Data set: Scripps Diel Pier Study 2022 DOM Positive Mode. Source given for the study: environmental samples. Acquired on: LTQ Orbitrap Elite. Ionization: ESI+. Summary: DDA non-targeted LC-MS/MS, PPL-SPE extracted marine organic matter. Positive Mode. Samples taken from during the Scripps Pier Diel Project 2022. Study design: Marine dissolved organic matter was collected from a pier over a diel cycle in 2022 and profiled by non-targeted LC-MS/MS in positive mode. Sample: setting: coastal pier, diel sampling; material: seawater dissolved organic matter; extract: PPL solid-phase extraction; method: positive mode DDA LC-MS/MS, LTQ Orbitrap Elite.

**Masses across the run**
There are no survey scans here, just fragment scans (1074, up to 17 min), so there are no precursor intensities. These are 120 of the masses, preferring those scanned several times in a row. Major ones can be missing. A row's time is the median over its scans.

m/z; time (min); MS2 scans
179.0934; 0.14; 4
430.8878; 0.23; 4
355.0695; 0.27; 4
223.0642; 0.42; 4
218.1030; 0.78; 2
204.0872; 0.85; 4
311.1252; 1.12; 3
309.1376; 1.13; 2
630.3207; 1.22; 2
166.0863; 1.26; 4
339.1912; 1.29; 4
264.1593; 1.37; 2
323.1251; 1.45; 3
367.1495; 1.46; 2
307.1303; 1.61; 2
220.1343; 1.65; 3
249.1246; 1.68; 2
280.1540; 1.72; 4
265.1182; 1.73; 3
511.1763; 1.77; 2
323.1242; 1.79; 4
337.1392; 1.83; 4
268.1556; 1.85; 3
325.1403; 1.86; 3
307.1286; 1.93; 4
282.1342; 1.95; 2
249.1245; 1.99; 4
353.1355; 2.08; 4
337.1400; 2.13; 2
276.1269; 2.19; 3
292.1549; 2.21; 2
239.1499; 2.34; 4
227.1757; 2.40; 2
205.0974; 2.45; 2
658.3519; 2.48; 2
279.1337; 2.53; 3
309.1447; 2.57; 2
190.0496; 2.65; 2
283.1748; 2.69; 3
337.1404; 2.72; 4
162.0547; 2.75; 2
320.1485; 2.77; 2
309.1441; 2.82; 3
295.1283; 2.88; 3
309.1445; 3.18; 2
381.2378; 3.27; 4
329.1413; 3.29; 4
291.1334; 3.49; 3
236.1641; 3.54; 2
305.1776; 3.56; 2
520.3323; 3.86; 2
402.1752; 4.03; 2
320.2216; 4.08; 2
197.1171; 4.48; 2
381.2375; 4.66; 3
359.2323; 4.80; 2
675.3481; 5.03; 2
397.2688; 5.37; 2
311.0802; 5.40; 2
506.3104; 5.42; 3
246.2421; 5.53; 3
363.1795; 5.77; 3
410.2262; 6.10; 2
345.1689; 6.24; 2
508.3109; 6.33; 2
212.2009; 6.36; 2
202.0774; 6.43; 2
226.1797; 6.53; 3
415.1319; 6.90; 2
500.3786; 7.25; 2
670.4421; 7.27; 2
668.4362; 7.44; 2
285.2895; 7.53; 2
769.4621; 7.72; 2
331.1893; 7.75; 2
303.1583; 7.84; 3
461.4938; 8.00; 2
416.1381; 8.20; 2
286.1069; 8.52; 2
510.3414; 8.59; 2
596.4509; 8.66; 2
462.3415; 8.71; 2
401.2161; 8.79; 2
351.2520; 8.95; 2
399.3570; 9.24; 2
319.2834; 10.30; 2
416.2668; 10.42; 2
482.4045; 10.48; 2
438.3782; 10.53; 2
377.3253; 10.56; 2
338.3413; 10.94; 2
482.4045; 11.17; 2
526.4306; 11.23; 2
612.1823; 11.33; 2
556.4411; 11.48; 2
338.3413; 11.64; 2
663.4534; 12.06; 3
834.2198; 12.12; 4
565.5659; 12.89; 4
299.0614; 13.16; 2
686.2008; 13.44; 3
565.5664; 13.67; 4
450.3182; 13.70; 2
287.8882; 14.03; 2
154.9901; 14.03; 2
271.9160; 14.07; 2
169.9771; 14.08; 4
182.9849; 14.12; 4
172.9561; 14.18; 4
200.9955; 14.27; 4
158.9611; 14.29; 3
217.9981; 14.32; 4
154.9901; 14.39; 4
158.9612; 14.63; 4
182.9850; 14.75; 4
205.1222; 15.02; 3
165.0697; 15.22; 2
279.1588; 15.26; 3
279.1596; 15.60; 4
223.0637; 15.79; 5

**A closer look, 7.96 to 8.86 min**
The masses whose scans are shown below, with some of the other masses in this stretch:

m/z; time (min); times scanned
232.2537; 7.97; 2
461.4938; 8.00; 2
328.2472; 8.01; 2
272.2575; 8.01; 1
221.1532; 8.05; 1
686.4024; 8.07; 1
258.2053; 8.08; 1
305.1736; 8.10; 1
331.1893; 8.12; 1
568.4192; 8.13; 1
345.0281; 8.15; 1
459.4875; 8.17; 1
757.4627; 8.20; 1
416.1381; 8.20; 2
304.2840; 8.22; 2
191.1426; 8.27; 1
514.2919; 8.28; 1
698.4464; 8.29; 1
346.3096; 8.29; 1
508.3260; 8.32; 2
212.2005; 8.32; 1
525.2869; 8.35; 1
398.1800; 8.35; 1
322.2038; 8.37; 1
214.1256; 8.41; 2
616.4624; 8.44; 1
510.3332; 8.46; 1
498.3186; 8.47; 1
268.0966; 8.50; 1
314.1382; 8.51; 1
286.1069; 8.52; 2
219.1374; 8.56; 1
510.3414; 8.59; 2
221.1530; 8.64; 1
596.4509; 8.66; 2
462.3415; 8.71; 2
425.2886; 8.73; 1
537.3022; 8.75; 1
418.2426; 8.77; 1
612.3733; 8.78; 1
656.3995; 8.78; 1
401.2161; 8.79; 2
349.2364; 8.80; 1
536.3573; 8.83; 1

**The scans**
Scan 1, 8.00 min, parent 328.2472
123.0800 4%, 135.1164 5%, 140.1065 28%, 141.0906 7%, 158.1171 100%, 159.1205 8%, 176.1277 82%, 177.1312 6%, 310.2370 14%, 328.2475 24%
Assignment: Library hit: CC(C)CC1NC(=O)CCCCCCCC(C)OC(=O)CC1O; C18H33NO4; [M+H]+.
Assigned peaks:
123.0800 = C8H11O+
135.1164 = C10H15+
140.1065 = C8H14NO+
158.1171 = C8H16NO2+
176.1277 = C8H18NO3+
310.2370 = C18H32NO3+ (loss of H2O)
328.2475 = C18H34NO4+ precursor

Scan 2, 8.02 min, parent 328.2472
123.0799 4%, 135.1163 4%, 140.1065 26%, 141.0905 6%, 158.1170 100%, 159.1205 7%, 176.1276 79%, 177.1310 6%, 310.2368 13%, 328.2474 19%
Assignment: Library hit: CC(C)CC1NC(=O)CCCCCCCC(C)OC(=O)CC1O; C18H33NO4; [M+H]+.
Assigned peaks:
123.0799 = C8H11O+
135.1163 = C10H15+
140.1065 = C8H14NO+
158.1170 = C8H16NO2+
176.1276 = C8H18NO3+
310.2368 = C18H32NO3+ (loss of H2O)
328.2474 = C18H34NO4+ precursor

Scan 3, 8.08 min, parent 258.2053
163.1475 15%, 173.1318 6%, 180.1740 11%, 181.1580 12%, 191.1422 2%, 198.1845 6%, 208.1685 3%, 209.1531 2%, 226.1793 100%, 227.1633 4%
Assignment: Likely formula C14H27NO3 ([M+H]+, ion C14H28NO3+). (p = 0.97).
Assigned peaks:
163.1475 = C12H19+
173.1318 = C13H17+
180.1740 = C12H22N+ (loss of C2H6O3)
181.1580 = C12H21O+ (loss of C2H7NO2)
198.1845 = C12H24NO+ (loss of C2H4O2)
226.1793 = C13H24NO2+ (loss of CH4O)
Ranked candidates for C14H27NO3 [M+H]+:
COC(=O)CCCCCCCCCCCC(N)=O (in silico), p=9%
14-amino-14-oxotetradecanoic acid, NC(=O)CCCCCCCCCCCCC(=O)O (in silico), p=3%
none of these, p=88%

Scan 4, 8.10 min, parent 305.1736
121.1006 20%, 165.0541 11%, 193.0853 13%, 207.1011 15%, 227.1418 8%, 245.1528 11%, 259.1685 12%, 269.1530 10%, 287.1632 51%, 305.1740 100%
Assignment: Composition C18H25O4+; not identified further. (p = 1.00).
Assigned peaks:
121.1006 = C9H13+
165.0541 = C9H9O3+
193.0853 = C11H13O3+
207.1011 = C12H15O3+ (loss of C6H10O)
227.1418 = C16H19O+ (loss of C2H6O3)
245.1528 = C16H21O2+ (loss of C2H4O2)
259.1685 = C17H23O2+ (loss of CH2O2)
269.1530 = C18H21O2+ (loss of 2 H2O)
287.1632 = C18H23O3+ (loss of H2O)
305.1740 = C18H25O4+ precursor

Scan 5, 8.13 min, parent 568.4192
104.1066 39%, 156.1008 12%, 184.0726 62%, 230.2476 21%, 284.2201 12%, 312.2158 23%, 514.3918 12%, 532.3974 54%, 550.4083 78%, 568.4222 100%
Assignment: Neutral losses: H2O to 550.4083, 2 H2O to 532.3974. Fragments with one fitting formula: 104.1066 C5H14NO+. Possible markers: 104.1066 (choline).

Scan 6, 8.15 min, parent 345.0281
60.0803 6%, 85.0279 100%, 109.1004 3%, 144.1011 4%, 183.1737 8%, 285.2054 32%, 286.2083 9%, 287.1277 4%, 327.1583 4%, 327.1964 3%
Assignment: Fragments with one fitting formula: 85.0279 C4H5O2+, 60.0803 C3H10N+. Possible markers: 85.0279 (the acylcarnitine marker).

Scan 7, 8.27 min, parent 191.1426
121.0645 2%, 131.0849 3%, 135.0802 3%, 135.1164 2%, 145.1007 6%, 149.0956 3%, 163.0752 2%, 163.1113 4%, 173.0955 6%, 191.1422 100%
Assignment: Composition C13H19O+; not identified further. (p = 0.99).
Assigned peaks:
121.0645 = C8H9O+ (loss of C5H10)
131.0849 = C10H11+ (loss of C3H8O)
135.0802 = C9H11O+ (loss of C4H8)
135.1164 = C10H15+ (loss of C3H4O)
145.1007 = C11H13+ (loss of C2H6O)
149.0956 = C10H13O+ (loss of C3H6)
163.1113 = C11H15O+ (loss of C2H4)
191.1422 = C13H19O+ precursor

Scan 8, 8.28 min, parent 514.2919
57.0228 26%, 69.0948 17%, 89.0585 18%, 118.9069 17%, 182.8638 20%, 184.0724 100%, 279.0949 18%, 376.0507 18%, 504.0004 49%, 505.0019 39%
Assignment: Best ion formula, uncertain: C26H45NO7P+. This scan alone may not settle the call.

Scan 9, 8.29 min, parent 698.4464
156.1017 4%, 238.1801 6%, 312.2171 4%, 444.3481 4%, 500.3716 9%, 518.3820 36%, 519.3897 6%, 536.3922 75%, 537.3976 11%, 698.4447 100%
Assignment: Best ion formula, uncertain: C37H64NO11+. This scan alone may not settle the call. (p = 0.82).
Assigned peaks:
156.1017 = C8H14NO2+
238.1801 = C14H24NO2+
500.3716 = C31H50NO4+
518.3820 = C31H52NO5+
536.3922 = C31H54NO6+
698.4447 = C37H64NO11+ precursor

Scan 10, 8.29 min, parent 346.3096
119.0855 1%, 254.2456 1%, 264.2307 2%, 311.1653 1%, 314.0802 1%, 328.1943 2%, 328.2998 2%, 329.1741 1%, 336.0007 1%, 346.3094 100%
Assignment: Best ion formula, uncertain: C23H40NO+.

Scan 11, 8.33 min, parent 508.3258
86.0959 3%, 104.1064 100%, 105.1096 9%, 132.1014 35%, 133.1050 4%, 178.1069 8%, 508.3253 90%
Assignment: [M+H]+ of C28H45NO7; probably CCC=CCC=CCC=CCC=CCC=CCC(=O)OCC(O)COC(OCC[N+](C)(C)C)C(=O)[O-] or a near isomer. (p = 0.71).
Assigned peaks:
104.1064 = C5H14NO+
132.1014 = C6H14NO2+
178.1069 = C7H16NO4+
508.3253 = C28H46NO7+ precursor

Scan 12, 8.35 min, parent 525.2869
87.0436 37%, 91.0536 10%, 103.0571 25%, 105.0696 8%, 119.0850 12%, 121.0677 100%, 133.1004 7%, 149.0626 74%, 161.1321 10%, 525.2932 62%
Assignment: Tentative formulas, best first: C28H45O7S+, score 0.80. The first would be C28H44O7S as [M+H]+. Assuming C28H45O7S+: fragments: 161.1321 C12H17+, 149.0626 C6H13O2S+, 133.1004 C10H13+, 121.0677 C5H13OS+, 119.0850 C9H11+, 105.0696 C8H9+, 103.0571 C5H11S+, 91.0536 C7H7+, 87.0436 C4H7O2+.

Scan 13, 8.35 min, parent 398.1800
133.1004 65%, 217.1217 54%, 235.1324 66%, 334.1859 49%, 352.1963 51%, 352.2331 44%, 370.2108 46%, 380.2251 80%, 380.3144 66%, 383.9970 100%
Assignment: Best ion formula, uncertain: C19H28NO8+. This spectrum alone may not be enough to confirm it.

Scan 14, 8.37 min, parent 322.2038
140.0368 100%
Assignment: Likely formula C15H31NO4S ([M+H]+, ion C15H32NO4S+). (p = 0.87).
Assigned peaks:
140.0368 = C3H10NO3S+
Ranked candidates for C15H31NO4S [M+H]+:
2-[dodecanoyl(methyl)amino]ethanesulfonic acid, CCCCCCCCCCCC(=O)N(C)CCS(=O)(=O)O, p=41%
none of these, p=59%

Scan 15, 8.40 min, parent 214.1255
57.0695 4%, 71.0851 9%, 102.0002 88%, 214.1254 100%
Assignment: Best structure, with high confidence: Octhilinone, CCCCCCCCn1sccc1=O (C11H19NOS, [M+H]+). (p = 0.97).
Assigned peaks:
57.0695 = C4H9+ (piece *CCCC)
71.0851 = C5H11+ (piece *CCCCC)
102.0002 = C3H4NOS+
214.1254 = C11H20NOS+ precursor
Ranked candidates for C11H19NOS [M+H]+:
Octhilinone, CCCCCCCCn1sccc1=O, p=97%
none of these, p=3%

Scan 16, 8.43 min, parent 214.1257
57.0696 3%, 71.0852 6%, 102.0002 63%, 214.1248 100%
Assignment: Best structure, with high confidence: Octhilinone, CCCCCCCCn1sccc1=O (C11H19NOS, [M+H]+). (p = 0.97).
Assigned peaks:
57.0696 = C4H9+ (piece *CCCC)
71.0852 = C5H11+ (piece *CCCCC)
102.0002 = C3H4NOS+
214.1248 = C11H20NOS+ precursor
Ranked candidates for C11H19NOS [M+H]+:
Octhilinone, CCCCCCCCn1sccc1=O, p=97%
none of these, p=3%

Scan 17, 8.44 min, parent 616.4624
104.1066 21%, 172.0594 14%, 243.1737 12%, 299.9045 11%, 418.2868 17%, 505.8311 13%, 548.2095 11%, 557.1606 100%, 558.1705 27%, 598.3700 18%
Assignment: Composition C30H66NO11+; not identified further. This scan alone may not settle the call.

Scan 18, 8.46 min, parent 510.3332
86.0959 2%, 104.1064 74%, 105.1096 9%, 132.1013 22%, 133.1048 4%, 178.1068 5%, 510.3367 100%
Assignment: Fragments with one fitting formula: 132.1013 C6H14NO2+, 104.1064 C5H14NO+. Possible markers: 104.1064 (choline).

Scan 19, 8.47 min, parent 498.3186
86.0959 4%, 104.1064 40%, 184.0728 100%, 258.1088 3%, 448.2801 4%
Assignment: Tentatively the lipid LPC 15:0;O (C23H48NO8P, [M+H]+). (p = 0.88).
Assigned peaks:
86.0959 = C5H12N+
104.1064 = C5H14NO+
184.0728 = C5H15NO4P+

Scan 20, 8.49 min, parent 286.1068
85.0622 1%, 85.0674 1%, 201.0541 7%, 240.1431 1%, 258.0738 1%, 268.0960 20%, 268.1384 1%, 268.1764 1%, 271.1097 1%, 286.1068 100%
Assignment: Likely formula C16H15NO4 ([M+H]+, ion C16H16NO4+). (p = 0.95).
Assigned peaks:
201.0541 = C12H9O3+ (loss of C4H7NO)
268.0960 = C16H14NO3+ (loss of H2O)
286.1068 = C16H16NO4+ precursor
Ranked candidates for C16H15NO4 [M+H]+:
Coumarin 343, O=C(O)c1cc2cc3c4c(c2oc1=O)CCCN4CCC3, p=40%
O=C1c2cc3c(cc2C2=CC(O)CC4CCN1C24)OCO3, p=14%
none of these, p=46%

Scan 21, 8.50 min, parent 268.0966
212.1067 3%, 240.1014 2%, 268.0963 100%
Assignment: Composition C16H14NO3+; not identified further. This scan alone may not settle the call. (p = 0.98).
Assigned peaks:
212.1067 = C14H14NO+ (loss of C2O2)
240.1014 = C15H14NO2+ (loss of CO)
268.0963 = C16H14NO3+ precursor

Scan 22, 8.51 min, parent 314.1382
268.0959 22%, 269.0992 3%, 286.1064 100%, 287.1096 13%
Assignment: Likely Coumarin 314, CCOC(=O)c1cc2cc3c4c(c2oc1=O)CCCN4CCC3 (C18H19NO4, [M+H]+). (p = 0.86).
Assigned peaks:
268.0959 = C16H14NO3+ (loss of C2H6O)
286.1064 = C16H16NO4+ (loss of C2H4)
Ranked candidates for C18H19NO4 [M+H]+:
Coumarin 314, CCOC(=O)c1cc2cc3c4c(c2oc1=O)CCCN4CCC3, p=86%
none of these, p=14%

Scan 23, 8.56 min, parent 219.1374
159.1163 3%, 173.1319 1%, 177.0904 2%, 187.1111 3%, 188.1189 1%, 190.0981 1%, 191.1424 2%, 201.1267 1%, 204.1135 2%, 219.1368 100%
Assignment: Composition C14H19O2+; not identified further. (p = 1.00).
Assigned peaks:
159.1163 = C12H15+ (loss of C2H4O2)
173.1319 = C13H17+ (loss of CH2O2)
177.0904 = C11H13O2+ (loss of C3H6)
187.1111 = C13H15O+ (loss of CH4O)
188.1189 = C13H16O+•
190.0981 = C12H14O2+•
191.1424 = C13H19O+ (loss of CO)
201.1267 = C14H17O+ (loss of H2O)
204.1135 = C13H16O2+•
219.1368 = C14H19O2+ precursor

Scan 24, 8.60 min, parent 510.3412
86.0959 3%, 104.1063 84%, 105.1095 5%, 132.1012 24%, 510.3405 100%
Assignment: [M+H]+ of C28H47NO7; probably LDGCC 18:4, CCC=CCC=CCC=CCC=CCCCCC(=O)OCC(O)COC(OCC[N+](C)(C)C)C(=O)[O-] or a near isomer. (p = 0.78).
Assigned peaks:
104.1063 = C5H14NO+
132.1012 = C6H14NO2+
510.3405 = C28H48NO7+ precursor

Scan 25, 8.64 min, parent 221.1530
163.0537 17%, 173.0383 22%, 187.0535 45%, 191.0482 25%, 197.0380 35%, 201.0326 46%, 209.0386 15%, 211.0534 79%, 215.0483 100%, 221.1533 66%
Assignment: Best ion formula, uncertain: C14H21O2+. This spectrum alone may not be enough to confirm it.

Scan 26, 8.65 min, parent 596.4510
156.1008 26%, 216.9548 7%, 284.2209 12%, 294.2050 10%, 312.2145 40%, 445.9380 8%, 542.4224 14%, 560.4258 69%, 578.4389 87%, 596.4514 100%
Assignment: Composition C34H62NO7+; not identified further. (p = 0.91).
Assigned peaks:
156.1008 = C8H14NO2+
284.2209 = C16H30NO3+
294.2050 = C17H28NO3+
312.2145 = C17H30NO4+
560.4258 = C34H58NO5+ (loss of 2 H2O)
578.4389 = C34H60NO6+ (loss of H2O)
596.4514 = C34H62NO7+ precursor

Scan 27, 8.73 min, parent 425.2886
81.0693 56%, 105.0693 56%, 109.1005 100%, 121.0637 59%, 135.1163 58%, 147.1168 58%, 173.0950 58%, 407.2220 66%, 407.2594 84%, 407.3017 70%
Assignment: Best ion formula, uncertain: C24H41O6+. (p = 0.63).
Assigned peaks:
81.0693 = C6H9+
105.0693 = C8H9+
109.1005 = C8H13+
121.0637 = C8H9O+
135.1163 = C10H15+
147.1168 = C11H15+
173.0950 = C12H13O+

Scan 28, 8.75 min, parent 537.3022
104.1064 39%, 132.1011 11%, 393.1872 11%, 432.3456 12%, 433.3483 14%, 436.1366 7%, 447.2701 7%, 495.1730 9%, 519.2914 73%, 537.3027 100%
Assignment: Likely formula C27H46O9 ([M+Na]+, ion C27H46NaO9+).

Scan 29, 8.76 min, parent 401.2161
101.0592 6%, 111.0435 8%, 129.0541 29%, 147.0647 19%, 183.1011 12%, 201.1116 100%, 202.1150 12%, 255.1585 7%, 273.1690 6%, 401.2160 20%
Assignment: Composition C20H33O8+; not identified further. (p = 1.00).
Assigned peaks:
101.0592 = C5H9O2+
111.0435 = C6H7O2+
129.0541 = C6H9O3+
147.0647 = C6H11O4+
183.1011 = C10H15O3+
201.1116 = C10H17O4+
255.1585 = C14H23O4+
273.1690 = C14H25O5+
401.2160 = C20H33O8+ precursor

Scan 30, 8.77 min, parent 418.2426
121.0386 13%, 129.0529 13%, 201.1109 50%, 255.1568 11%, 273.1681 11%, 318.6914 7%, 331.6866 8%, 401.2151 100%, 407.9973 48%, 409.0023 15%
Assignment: [M+NH4]+ of C20H32O8; best candidate, uncertain: (AA-BD)2 cylic, O=C1CCCCC(=O)OCCCCOC(=O)CCCCC(=O)OCCCCO1. (p = 0.68).
Assigned peaks:
201.1109 = C10H17O4+
255.1568 = C14H23O4+
273.1681 = C14H25O5+
401.2151 = C20H33O8+ (loss of NH3)
Ranked candidates for C20H32O8 [M+NH4]+:
(AA-BD)2 cylic, O=C1CCCCC(=O)OCCCCOC(=O)CCCCC(=O)OCCCCO1, p=68%
none of these, p=32%

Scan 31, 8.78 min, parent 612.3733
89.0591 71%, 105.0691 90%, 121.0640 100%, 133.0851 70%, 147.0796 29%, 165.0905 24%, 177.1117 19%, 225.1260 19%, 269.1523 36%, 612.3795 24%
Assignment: Likely formula C32H50O10 ([M+NH4]+, ion C32H54NO10+). (p = 0.88).
Assigned peaks:
89.0591 = C4H9O2+
105.0691 = C8H9+
121.0640 = C8H9O+
133.0851 = C6H13O3+
147.0796 = C10H11O+
165.0905 = C10H13O2+
177.1117 = C8H17O4+
225.1260 = C16H17O+
269.1523 = C18H21O2+
Ranked candidates for C32H50O10 [M+NH4]+:
CC(c1ccccc1)c1ccc(OCCOCCOCCOCCOCCOCCOCCOCCOCCO)cc1 (in silico), p=9%
OCCOCCOCCOCCOCCOCCOCCOCCOCCOc1ccccc1CCc1ccccc1 (in silico), p=3%
none of these, p=88%

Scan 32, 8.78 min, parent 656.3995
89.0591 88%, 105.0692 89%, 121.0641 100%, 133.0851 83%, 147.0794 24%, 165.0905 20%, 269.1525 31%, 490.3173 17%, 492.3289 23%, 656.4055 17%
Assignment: Composition C34H58NO11+; not identified further. (p = 0.98).
Assigned peaks:
89.0591 = C4H9O2+
105.0692 = C8H9+
121.0641 = C8H9O+
133.0851 = C6H13O3+
147.0794 = C10H11O+
165.0905 = C10H13O2+
269.1525 = C18H21O2+
492.3289 = C28H46NO6+

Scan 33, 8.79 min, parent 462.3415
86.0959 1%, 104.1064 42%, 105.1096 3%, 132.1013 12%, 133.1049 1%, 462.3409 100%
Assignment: [M+H]+ of C24H47NO7; a weak lead is LDGCC 14:0, CCCCCCCCCCCCCC(=O)OCC(O)COC(OCC[N+](C)(C)C)C(=O)[O-] or something close to it. (p = 0.63).
Assigned peaks:
104.1064 = C5H14NO+
132.1013 = C6H14NO2+
462.3409 = C24H48NO7+ precursor

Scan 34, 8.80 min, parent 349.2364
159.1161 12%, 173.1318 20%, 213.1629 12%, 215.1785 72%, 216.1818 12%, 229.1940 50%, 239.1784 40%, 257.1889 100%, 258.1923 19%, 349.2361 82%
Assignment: Likely formula C21H32O4 ([M+H]+, ion C21H33O4+). (p = 0.75).
Assigned peaks:
159.1161 = C12H15+
173.1318 = C13H17+
213.1629 = C16H21+
215.1785 = C16H23+
229.1940 = C17H25+
239.1784 = C18H23+
257.1889 = C18H25O+ (loss of C3H8O3)
349.2361 = C21H33O4+ precursor

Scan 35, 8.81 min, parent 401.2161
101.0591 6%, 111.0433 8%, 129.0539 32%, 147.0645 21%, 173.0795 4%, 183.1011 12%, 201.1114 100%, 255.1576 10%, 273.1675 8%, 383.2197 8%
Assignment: Elutes with scan 30, and together they fit one molecule, C20H32O8, as [M+NH4]+ there and [M+H]+ here. So this ion is probably C20H33O8+.
Assigned peaks:
101.0591 = C5H9O2+
111.0433 = C6H7O2+
129.0539 = C6H9O3+
147.0645 = C6H11O4+
183.1011 = C10H15O3+
201.1114 = C10H17O4+
255.1576 = C14H23O4+
273.1675 = C14H25O5+

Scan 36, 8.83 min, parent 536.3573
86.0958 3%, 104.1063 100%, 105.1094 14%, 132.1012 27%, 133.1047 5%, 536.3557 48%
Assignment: Tentative formulas, best first: C30H50NO7+, score 0.59. The first would be C30H49NO7 as [M+H]+. Assuming C30H50NO7+: assigned product ions: 132.1012 C6H14NO2+, 104.1063 C5H14NO+.

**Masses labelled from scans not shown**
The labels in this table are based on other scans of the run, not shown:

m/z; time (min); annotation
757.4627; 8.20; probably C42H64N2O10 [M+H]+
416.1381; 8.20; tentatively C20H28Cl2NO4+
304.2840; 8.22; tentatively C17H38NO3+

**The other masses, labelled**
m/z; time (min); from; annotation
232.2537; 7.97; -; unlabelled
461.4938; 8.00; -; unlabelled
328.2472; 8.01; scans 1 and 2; putatively CC(C)CC1NC(=O)CCCCCCCC(C)OC(=O)CC1O, C18H33NO4 [M+H]+
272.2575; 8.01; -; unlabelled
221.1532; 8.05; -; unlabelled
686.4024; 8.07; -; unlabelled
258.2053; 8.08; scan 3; probably C14H27NO3 [M+H]+
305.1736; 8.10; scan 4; C18H25O4+
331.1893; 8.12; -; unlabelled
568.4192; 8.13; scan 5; unlabelled
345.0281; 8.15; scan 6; unlabelled
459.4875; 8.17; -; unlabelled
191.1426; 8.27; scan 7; C13H19O+
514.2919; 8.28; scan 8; tentatively C26H45NO7P+
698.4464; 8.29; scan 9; tentatively C37H64NO11+
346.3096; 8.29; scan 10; tentatively C23H40NO+
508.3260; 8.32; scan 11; likely CCC=CCC=CCC=CCC=CCC=CCC(=O)OCC(O)COC(OCC[N+](C)(C)C)C(=O)[O-] or an isomer, C28H45NO7 [M+H]+
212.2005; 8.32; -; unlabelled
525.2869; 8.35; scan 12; unlabelled
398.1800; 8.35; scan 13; tentatively C19H28NO8+
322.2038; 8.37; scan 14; probably C15H31NO4S [M+H]+
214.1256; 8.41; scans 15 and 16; Octhilinone, C11H19NOS [M+H]+, usually a lab contaminant
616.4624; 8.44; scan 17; probably C30H66NO11+
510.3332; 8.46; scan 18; unlabelled
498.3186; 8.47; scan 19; tentatively LPC 15:0;O, C23H48NO8P [M+H]+
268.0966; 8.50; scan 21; probably C16H14NO3+
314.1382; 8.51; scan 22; likely Coumarin 314, C18H19NO4 [M+H]+, usually a lab contaminant
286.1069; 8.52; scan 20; probably C16H15NO4 [M+H]+
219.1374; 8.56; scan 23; C14H19O2+
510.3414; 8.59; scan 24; likely LDGCC 18:4 or an isomer, C28H47NO7 [M+H]+
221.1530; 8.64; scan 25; tentatively C14H21O2+
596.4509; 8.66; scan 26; C34H62NO7+
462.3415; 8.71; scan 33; tentatively LDGCC 14:0 or an isomer, C24H47NO7 [M+H]+
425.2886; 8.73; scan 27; tentatively C24H41O6+
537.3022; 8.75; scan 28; probably C27H46O9 [M+Na]+
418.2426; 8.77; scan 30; tentatively (AA-BD)2 cylic, C20H32O8 [M+NH4]+, usually a lab contaminant
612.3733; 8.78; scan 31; probably C32H50O10 [M+NH4]+
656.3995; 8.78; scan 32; C34H58NO11+
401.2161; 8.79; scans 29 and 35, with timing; probably [M+H]+ of the molecule that gives 418.2426 (tentatively (AA-BD)2 cylic), usually a lab contaminant
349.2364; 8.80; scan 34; probably C21H32O4 [M+H]+
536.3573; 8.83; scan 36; unlabelled

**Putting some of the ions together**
- At 8.77 min, 2 masses probably come from one molecule, tentatively (AA-BD)2 cylic (C20H32O8), usually a lab contaminant: 418.2426 [M+NH4]+ and 401.2161 [M+H]+.